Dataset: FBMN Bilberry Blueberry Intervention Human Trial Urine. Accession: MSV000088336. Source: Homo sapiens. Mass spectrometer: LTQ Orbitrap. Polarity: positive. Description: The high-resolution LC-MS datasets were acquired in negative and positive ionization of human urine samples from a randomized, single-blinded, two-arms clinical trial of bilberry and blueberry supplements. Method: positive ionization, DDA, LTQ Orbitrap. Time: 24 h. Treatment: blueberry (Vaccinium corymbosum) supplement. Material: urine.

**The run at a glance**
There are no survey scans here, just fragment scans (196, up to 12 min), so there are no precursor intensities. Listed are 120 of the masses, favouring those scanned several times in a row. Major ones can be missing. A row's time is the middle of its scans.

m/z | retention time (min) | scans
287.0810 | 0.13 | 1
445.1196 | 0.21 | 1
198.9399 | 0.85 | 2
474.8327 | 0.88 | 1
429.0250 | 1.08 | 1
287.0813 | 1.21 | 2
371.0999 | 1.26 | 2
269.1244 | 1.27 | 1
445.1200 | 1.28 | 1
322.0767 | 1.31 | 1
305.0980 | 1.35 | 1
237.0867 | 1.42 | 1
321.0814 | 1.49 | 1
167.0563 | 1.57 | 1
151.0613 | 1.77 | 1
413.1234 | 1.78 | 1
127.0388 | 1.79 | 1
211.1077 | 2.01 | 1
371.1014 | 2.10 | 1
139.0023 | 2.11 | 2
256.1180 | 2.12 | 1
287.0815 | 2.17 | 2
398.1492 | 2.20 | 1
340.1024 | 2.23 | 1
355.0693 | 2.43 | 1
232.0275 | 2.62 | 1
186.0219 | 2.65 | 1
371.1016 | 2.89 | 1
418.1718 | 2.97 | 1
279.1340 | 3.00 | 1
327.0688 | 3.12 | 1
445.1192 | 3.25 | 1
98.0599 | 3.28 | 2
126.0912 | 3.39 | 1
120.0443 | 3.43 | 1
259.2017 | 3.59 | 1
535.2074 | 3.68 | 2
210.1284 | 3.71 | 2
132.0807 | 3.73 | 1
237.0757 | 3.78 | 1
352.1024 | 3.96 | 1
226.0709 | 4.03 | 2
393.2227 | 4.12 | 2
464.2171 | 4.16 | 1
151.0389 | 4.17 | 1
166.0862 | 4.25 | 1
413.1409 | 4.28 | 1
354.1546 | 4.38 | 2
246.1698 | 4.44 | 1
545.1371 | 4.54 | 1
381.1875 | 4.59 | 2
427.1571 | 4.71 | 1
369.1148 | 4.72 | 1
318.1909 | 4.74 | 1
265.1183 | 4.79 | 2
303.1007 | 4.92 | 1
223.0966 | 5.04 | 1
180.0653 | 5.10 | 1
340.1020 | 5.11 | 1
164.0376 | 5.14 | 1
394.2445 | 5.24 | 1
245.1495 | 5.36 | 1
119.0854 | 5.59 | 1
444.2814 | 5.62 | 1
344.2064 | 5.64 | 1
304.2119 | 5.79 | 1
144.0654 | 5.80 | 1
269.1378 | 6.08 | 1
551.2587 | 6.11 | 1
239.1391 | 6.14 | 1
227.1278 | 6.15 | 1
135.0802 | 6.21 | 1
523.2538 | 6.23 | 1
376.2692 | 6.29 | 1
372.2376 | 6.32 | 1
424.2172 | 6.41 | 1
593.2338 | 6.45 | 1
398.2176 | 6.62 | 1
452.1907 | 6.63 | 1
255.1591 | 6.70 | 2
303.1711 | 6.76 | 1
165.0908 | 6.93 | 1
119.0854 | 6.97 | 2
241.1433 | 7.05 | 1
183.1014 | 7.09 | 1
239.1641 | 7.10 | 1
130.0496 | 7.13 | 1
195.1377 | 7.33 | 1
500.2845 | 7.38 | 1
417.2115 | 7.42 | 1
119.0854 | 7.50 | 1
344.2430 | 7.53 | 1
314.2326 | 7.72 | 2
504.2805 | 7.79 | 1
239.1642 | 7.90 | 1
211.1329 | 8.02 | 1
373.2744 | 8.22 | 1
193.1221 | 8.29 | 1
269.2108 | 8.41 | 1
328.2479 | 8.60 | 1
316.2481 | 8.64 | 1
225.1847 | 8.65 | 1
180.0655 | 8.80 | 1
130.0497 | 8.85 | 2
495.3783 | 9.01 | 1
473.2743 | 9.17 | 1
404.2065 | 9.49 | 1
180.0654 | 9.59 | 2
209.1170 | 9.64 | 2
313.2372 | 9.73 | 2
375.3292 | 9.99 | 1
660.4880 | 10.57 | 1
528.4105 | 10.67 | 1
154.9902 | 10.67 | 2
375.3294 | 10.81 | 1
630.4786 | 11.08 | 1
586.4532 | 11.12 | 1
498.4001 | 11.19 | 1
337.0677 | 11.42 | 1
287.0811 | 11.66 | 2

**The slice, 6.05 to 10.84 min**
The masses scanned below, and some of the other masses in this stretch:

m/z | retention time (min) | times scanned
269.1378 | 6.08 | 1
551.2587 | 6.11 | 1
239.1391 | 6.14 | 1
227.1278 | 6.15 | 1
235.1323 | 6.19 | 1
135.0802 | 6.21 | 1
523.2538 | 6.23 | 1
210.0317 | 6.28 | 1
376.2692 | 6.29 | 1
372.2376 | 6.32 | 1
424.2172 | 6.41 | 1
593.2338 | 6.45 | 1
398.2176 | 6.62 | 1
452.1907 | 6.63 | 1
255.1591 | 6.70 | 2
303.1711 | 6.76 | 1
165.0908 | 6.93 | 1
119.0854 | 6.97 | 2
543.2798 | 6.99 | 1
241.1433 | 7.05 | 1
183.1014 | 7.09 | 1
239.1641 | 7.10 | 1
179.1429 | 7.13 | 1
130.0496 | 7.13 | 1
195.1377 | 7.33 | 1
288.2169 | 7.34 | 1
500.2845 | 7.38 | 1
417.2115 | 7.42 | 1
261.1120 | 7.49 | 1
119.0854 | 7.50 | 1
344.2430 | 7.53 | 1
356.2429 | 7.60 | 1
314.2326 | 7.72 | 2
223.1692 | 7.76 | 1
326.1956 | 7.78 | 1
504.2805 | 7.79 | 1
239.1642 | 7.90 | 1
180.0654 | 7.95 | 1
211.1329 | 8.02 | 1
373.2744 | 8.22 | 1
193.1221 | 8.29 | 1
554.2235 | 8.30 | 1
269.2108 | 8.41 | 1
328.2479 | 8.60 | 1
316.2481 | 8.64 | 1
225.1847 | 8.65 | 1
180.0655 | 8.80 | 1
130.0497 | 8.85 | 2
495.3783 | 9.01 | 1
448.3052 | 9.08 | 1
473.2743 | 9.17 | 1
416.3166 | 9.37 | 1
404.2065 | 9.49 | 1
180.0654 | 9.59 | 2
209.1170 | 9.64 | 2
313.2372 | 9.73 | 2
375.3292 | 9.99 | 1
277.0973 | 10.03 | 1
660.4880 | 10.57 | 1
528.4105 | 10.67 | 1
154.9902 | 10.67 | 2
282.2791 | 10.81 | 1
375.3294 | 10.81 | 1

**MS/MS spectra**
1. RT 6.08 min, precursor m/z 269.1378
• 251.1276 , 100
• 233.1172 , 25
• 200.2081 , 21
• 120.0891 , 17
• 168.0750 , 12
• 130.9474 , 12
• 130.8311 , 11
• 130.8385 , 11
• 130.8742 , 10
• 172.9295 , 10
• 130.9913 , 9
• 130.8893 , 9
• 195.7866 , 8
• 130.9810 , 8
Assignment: Ion formula probably C14H21O5+. Estimated probability 0.83.
Peaks: 251.1276: C14H19O4+ | 233.1172: C14H17O3+

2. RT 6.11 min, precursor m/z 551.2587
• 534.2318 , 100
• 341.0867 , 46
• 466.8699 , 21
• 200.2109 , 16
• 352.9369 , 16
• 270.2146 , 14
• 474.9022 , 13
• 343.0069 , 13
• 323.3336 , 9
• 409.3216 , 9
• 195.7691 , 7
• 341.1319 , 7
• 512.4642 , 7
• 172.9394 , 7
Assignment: Precursor loses NH3 to 534.2318. Formula: undetermined. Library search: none.

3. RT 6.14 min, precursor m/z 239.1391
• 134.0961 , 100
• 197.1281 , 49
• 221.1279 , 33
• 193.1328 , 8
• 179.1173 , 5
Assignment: Likely formula C12H18N2O3 ([M+H]+, ion C12H19N2O3+). Estimated probability 0.93.
Peaks: 221.1279: C12H17N2O2+ | 197.1281: C10H17N2O2+ | 193.1328: C11H17N2O+ | 179.1173: C10H15N2O+ | 134.0961: C9H12N+
Candidates for C12H18N2O3 [M+H]+, with the chance of each: CC(=O)NC(CCCCn1cccc1)C(=O)O (in silico) (0.18) | not listed (0.82)

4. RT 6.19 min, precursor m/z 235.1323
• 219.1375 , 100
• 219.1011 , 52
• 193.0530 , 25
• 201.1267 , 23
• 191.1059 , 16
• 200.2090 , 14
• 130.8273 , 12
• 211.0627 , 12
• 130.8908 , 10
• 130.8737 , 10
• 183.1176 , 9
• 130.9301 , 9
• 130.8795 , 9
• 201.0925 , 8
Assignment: Ion formula probably C14H19O3+.

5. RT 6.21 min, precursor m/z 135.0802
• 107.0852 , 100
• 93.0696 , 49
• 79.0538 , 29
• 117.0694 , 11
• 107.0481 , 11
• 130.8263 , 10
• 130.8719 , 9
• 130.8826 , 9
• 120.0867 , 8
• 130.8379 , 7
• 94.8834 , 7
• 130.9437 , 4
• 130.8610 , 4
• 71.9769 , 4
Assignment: Likely formula C9H10O ([M+H]+, ion C9H11O+). Estimated probability 0.81.
Peaks: 117.0694: C9H9+ | 107.0852: C8H11+ | 107.0481: C7H7O+ | 93.0696: C7H9+ | 79.0538: C6H7+

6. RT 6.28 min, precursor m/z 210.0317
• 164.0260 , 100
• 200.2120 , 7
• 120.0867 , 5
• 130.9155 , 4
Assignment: [M+H]+ of C10H8ClNO2; a weak lead is 4-Chloroindole-3-acetic acid, O=C(O)Cc1c[nH]c2cccc(Cl)c12 or something close to it. Estimated probability 0.61.
Peaks: 164.0260: C9H7ClN+
Candidates for C10H8ClNO2 [M+H]+, with the chance of each: 4-Chloroindole-3-acetic acid, O=C(O)Cc1c[nH]c2cccc(Cl)c12 (0.44) | 2-(5-chloro-1H-indol-3-yl)acetic acid, O=C(O)Cc1c[nH]c2ccc(Cl)cc12 (0.07) | O=C(O)Cc1c[nH]c2c(Cl)cccc12 (0.06) | not listed (0.43)

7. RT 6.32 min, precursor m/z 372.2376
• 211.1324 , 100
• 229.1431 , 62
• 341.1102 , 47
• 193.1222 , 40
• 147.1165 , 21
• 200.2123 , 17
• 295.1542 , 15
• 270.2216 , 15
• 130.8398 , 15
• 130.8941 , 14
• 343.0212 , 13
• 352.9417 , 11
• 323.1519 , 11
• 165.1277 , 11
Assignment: Composition C19H34NO6+; not identified further. Estimated probability 0.91.
Peaks: 295.1542: C16H23O5+ | 229.1431: C12H21O4+ | 211.1324: C12H19O3+ | 193.1222: C12H17O2+ | 165.1277: C11H17O+ | 147.1165: C11H15+

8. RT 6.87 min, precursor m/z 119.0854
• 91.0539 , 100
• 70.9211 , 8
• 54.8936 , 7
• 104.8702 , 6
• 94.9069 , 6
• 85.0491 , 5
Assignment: Composition C9H11+; not identified further. Estimated probability 1.00.
Peaks: 91.0539: C7H7+

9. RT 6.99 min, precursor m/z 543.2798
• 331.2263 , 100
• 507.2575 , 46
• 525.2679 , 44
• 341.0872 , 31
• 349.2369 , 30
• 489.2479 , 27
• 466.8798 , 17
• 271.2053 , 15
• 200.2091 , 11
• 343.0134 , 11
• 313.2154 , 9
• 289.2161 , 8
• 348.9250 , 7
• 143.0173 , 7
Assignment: Composition C27H43O11+; not identified further. Estimated probability 0.99.
Peaks: 525.2679: C27H41O10+ | 507.2575: C27H39O9+ | 489.2479: C27H37O8+ | 349.2369: C21H33O4+ | 331.2263: C21H31O3+ | 313.2154: C21H29O2+ | 289.2161: C19H29O2+ | 271.2053: C19H27O+
Candidates for C27H42O11 [M+H]+, with the chance of each: Cortolone-3-glucuronide, CC12CC(OC3OC(C(=O)O)C(O)C(O)C3O)CCC1CCC1C2C(=O)CC2(C)C1CCC2(O)C(O)CO (0.28) | CC12CCC(OC3OC(C(=O)O)C(O)C(O)C3O)CC1CCC1C2C(=O)CC2(C)C1CCC2(O)C(O)CO (0.17) | not listed (0.55)

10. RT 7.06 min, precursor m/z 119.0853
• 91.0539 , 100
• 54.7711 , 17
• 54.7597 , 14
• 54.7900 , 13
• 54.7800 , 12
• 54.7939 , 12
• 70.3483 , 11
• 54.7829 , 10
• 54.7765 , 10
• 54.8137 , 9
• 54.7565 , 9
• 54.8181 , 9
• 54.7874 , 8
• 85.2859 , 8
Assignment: Composition C9H11+; not identified further. Estimated probability 1.00.
Peaks: 91.0539: C7H7+

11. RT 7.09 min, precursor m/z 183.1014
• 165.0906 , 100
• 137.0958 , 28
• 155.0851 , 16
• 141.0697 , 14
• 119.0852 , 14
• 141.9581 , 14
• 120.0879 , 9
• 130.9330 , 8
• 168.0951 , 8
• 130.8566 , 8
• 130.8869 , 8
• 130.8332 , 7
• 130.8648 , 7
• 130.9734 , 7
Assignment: Likely formula C10H14O3 ([M+H]+, ion C10H15O3+). Estimated probability 0.82.
Peaks: 165.0906: C10H13O2+ | 137.0958: C9H13O+ | 119.0852: C9H11+

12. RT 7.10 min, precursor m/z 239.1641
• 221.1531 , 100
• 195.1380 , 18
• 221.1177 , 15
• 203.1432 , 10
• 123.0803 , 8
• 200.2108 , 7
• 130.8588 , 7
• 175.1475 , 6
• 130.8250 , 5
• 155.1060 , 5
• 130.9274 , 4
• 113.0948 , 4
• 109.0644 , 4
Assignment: Composition C14H23O3+; not identified further. Estimated probability 0.99.
Peaks: 221.1531: C14H21O2+ | 203.1432: C14H19O+ | 195.1380: C12H19O2+ | 175.1475: C13H19+ | 155.1060: C9H15O2+ | 123.0803: C8H11O+ | 113.0948: C7H13O+ | 109.0644: C7H9O+

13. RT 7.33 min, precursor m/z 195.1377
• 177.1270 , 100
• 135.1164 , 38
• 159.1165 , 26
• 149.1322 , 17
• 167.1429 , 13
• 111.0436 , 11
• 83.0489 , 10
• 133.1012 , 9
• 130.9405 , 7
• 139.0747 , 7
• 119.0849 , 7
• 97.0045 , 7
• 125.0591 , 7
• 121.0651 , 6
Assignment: Composition C12H19O2+; not identified further. Estimated probability 1.00.
Peaks: 177.1270: C12H17O+ | 167.1429: C11H19O+ | 159.1165: C12H15+ | 149.1322: C11H17+ | 139.0747: C8H11O2+ | 135.1164: C10H15+ | 133.1012: C10H13+ | 125.0591: C7H9O2+ | 121.0651: C8H9O+ | 119.0849: C9H11+ | 111.0436: C6H7O2+ | 83.0489: C5H7O+

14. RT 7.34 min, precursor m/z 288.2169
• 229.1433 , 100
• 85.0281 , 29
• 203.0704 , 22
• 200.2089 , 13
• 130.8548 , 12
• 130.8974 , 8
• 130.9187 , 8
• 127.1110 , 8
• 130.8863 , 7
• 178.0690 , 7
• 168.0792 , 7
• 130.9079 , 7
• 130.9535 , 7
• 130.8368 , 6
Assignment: Composition C15H30NO4+; not identified further. Estimated probability 1.00.
Peaks: 229.1433: C12H21O4+ | 127.1110: C8H15O+ | 85.0281: C4H5O2+

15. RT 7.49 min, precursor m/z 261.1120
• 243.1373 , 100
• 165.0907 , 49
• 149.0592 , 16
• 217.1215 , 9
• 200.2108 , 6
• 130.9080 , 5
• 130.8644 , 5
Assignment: Ion formula probably C15H17O4+. Some main peaks are unassigned, so the spectrum may be mixed.

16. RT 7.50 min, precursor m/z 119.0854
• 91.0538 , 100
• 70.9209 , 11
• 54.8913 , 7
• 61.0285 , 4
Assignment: Composition C9H11+; not identified further. Estimated probability 1.00.
Peaks: 91.0538: C7H7+

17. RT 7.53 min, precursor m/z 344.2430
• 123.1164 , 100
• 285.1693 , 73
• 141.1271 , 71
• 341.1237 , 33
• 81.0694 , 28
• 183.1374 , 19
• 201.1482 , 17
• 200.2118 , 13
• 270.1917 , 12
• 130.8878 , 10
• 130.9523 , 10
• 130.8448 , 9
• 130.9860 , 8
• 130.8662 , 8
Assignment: Composition C18H34NO5+; not identified further. Estimated probability 1.00.
Peaks: 285.1693: C15H25O5+ | 201.1482: C11H21O3+ | 183.1374: C11H19O2+ | 141.1271: C9H17O+ | 123.1164: C9H15+ | 81.0694: C6H9+

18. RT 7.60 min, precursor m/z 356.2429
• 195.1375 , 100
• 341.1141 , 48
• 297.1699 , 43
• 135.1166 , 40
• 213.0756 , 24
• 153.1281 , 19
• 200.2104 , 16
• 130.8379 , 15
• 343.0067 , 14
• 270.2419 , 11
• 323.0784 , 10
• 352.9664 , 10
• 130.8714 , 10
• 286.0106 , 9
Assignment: Composition C19H34NO5+; not identified further. Estimated probability 0.93.
Peaks: 297.1699: C16H25O5+ | 270.2419: C16H32NO2+ | 213.0756: C10H13O5+ | 195.1375: C12H19O2+ | 135.1166: C10H15+

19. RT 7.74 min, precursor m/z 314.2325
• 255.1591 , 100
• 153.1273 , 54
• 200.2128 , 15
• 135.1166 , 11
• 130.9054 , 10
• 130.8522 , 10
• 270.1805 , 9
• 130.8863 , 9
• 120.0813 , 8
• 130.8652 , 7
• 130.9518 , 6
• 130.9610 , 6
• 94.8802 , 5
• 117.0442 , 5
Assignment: Composition C17H32NO4+; not identified further. Estimated probability 0.97.
Peaks: 255.1591: C14H23O4+ | 153.1273: C10H17O+ | 135.1166: C10H15+ | 120.0813: C8H10N+

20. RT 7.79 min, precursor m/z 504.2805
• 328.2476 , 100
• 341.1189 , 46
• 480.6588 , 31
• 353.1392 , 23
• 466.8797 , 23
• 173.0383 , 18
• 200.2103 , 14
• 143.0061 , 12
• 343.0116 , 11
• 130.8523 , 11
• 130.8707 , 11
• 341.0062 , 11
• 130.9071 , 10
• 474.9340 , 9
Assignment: Ion formula probably C24H42NO10+. Some main peaks are unassigned, so the spectrum may be mixed.

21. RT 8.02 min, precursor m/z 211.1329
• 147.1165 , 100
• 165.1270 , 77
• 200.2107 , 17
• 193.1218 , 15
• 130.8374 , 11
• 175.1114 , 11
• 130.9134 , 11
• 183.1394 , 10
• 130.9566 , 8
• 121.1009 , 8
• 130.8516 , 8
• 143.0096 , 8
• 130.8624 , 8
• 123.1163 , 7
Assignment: Composition C12H19O3+; not identified further. Estimated probability 0.99.
Peaks: 193.1218: C12H17O2+ | 175.1114: C12H15O+ | 165.1270: C11H17O+ | 147.1165: C11H15+ | 123.1163: C9H15+ | 121.1009: C9H13+

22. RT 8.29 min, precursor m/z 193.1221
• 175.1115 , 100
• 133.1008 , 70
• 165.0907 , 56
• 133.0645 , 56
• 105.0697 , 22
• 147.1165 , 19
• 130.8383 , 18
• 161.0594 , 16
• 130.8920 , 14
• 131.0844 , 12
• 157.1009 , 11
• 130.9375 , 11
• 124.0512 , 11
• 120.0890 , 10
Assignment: Composition C12H17O2+; not identified further. Estimated probability 0.99.
Peaks: 175.1115: C12H15O+ | 165.0907: C10H13O2+ | 157.1009: C12H13+ | 147.1165: C11H15+ | 133.1008: C10H13+ | 133.0645: C9H9O+ | 131.0844: C10H11+ | 124.0512: C7H8O2+• | 105.0697: C8H9+

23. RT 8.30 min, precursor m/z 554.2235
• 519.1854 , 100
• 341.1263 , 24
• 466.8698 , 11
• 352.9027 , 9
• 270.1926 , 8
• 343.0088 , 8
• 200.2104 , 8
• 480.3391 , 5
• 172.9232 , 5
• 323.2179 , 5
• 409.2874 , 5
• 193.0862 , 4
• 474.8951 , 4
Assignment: Ion formula probably C26H36NO12+. Estimated probability 0.71.
Peaks: 519.1854: C26H31O11+ | 341.1263: C19H19NO5+• | 193.0862: C11H13O3+

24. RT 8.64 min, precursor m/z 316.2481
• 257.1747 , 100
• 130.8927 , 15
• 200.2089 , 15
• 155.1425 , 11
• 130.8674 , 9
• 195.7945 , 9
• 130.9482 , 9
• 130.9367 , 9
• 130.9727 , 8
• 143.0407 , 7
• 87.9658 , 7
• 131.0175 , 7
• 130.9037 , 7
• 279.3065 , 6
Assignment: Composition C17H34NO4+; not identified further. Estimated probability 0.96.
Peaks: 257.1747: C14H25O4+ | 155.1425: C10H19O+

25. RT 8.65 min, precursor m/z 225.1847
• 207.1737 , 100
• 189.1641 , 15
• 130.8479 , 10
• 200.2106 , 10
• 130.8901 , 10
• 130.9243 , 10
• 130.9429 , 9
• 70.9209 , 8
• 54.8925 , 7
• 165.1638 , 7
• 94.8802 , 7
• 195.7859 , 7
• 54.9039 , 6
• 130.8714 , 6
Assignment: Composition C14H25O2+; not identified further. Estimated probability 0.92.
Peaks: 207.1737: C14H23O+ | 189.1641: C14H21+ | 165.1638: C12H21+
Candidates for C14H24O2 [M+H]+, with the chance of each: 1,3,7,11-tetramethyl-2-oxatricyclo[5.3.1.04,8]undecan-3-ol, CC1C2(C)CCC3C(CCC31C)C(C)(O)O2 (0.07) | 8-butyl-4-methyl-1-oxaspiro[4.5]decan-2-one, CCCCC1CCC2(CC1)OC(=O)CC2C (0.04) | 5-(4-tert-butylcyclohexyl)oxolan-2-one, CC(C)(C)C1CCC(C2CCC(=O)O2)CC1 (0.03) | not listed (0.86)

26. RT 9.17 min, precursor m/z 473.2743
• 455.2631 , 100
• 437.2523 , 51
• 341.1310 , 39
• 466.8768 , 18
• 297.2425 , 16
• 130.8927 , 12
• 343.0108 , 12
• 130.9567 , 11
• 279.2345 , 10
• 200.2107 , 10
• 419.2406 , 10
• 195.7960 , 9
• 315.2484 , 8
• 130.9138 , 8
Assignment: Precursor loses H2O to 455.2631, 2 H2O to 437.2523, C6H8O6 to 297.2425. Formula: undetermined. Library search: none.

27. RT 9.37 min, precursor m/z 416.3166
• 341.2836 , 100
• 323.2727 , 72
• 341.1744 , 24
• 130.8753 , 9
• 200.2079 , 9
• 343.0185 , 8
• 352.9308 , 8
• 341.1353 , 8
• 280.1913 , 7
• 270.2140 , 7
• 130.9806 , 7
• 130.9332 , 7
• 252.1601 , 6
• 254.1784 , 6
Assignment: Composition C26H42NO3+; not identified further. Estimated probability 0.97.
Peaks: 341.2836: C24H37O+ | 323.2727: C24H35+

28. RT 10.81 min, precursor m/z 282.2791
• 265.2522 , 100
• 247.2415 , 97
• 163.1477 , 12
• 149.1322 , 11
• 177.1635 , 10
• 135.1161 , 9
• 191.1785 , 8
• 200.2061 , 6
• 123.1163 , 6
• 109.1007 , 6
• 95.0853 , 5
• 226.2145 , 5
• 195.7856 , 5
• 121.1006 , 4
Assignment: Composition C18H36NO+; not identified further. Estimated probability 1.00.
Peaks: 265.2522: C18H33O+ | 247.2415: C18H31+ | 149.1322: C11H17+ | 135.1161: C10H15+ | 123.1163: C9H15+ | 121.1006: C9H13+ | 109.1007: C8H13+ | 95.0853: C7H11+

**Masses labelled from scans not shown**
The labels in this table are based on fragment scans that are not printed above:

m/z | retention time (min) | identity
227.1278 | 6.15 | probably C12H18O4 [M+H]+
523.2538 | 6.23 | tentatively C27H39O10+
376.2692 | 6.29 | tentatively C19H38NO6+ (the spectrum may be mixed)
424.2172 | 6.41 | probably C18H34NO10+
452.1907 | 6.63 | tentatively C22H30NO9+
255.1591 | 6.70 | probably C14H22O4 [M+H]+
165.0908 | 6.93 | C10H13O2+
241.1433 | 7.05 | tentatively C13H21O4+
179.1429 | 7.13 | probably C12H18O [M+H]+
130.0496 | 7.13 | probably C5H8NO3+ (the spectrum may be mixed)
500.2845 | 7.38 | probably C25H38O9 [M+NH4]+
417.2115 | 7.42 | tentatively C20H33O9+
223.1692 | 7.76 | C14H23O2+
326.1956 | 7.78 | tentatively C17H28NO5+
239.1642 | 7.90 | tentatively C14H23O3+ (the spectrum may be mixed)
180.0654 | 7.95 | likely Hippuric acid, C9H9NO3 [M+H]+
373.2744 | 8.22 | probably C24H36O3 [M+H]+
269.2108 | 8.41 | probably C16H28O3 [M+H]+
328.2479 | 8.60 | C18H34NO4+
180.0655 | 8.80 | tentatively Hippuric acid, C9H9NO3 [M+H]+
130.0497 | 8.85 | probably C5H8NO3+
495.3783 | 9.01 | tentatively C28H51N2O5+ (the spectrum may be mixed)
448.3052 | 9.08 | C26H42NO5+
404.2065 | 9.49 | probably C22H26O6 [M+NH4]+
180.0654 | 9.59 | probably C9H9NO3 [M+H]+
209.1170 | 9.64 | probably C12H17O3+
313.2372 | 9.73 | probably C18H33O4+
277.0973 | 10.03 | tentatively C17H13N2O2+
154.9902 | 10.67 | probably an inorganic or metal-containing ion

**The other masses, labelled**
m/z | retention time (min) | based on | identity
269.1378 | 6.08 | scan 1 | tentatively C14H21O5+
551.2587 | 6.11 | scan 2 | unknown
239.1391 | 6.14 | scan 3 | probably C12H18N2O3 [M+H]+
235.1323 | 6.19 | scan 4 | tentatively C14H19O3+
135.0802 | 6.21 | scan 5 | probably C9H10O [M+H]+
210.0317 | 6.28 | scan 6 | tentatively 4-Chloroindole-3-acetic acid or an isomer, C10H8ClNO2 [M+H]+
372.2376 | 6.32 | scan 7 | C19H34NO6+
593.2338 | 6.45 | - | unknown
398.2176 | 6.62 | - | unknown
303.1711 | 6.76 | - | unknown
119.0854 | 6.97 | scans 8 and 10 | C9H11+
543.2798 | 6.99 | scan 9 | C27H43O11+
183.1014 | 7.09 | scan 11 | probably C10H14O3 [M+H]+
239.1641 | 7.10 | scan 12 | C14H23O3+
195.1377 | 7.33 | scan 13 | C12H19O2+
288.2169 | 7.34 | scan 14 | C15H30NO4+
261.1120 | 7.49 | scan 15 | tentatively C15H17O4+ (the spectrum may be mixed)
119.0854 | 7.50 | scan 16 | C9H11+
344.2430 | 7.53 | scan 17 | C18H34NO5+
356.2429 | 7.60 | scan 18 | C19H34NO5+
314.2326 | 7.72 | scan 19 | C17H32NO4+
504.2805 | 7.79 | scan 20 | tentatively C24H42NO10+ (the spectrum may be mixed)
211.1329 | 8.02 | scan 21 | C12H19O3+
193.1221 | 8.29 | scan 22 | C12H17O2+
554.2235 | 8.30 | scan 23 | tentatively C26H36NO12+
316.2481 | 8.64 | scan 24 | C17H34NO4+
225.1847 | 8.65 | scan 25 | C14H25O2+
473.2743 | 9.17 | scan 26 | unknown
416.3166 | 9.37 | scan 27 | C26H42NO3+
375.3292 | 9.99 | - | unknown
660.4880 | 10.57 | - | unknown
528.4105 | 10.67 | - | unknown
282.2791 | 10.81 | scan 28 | C18H36NO+
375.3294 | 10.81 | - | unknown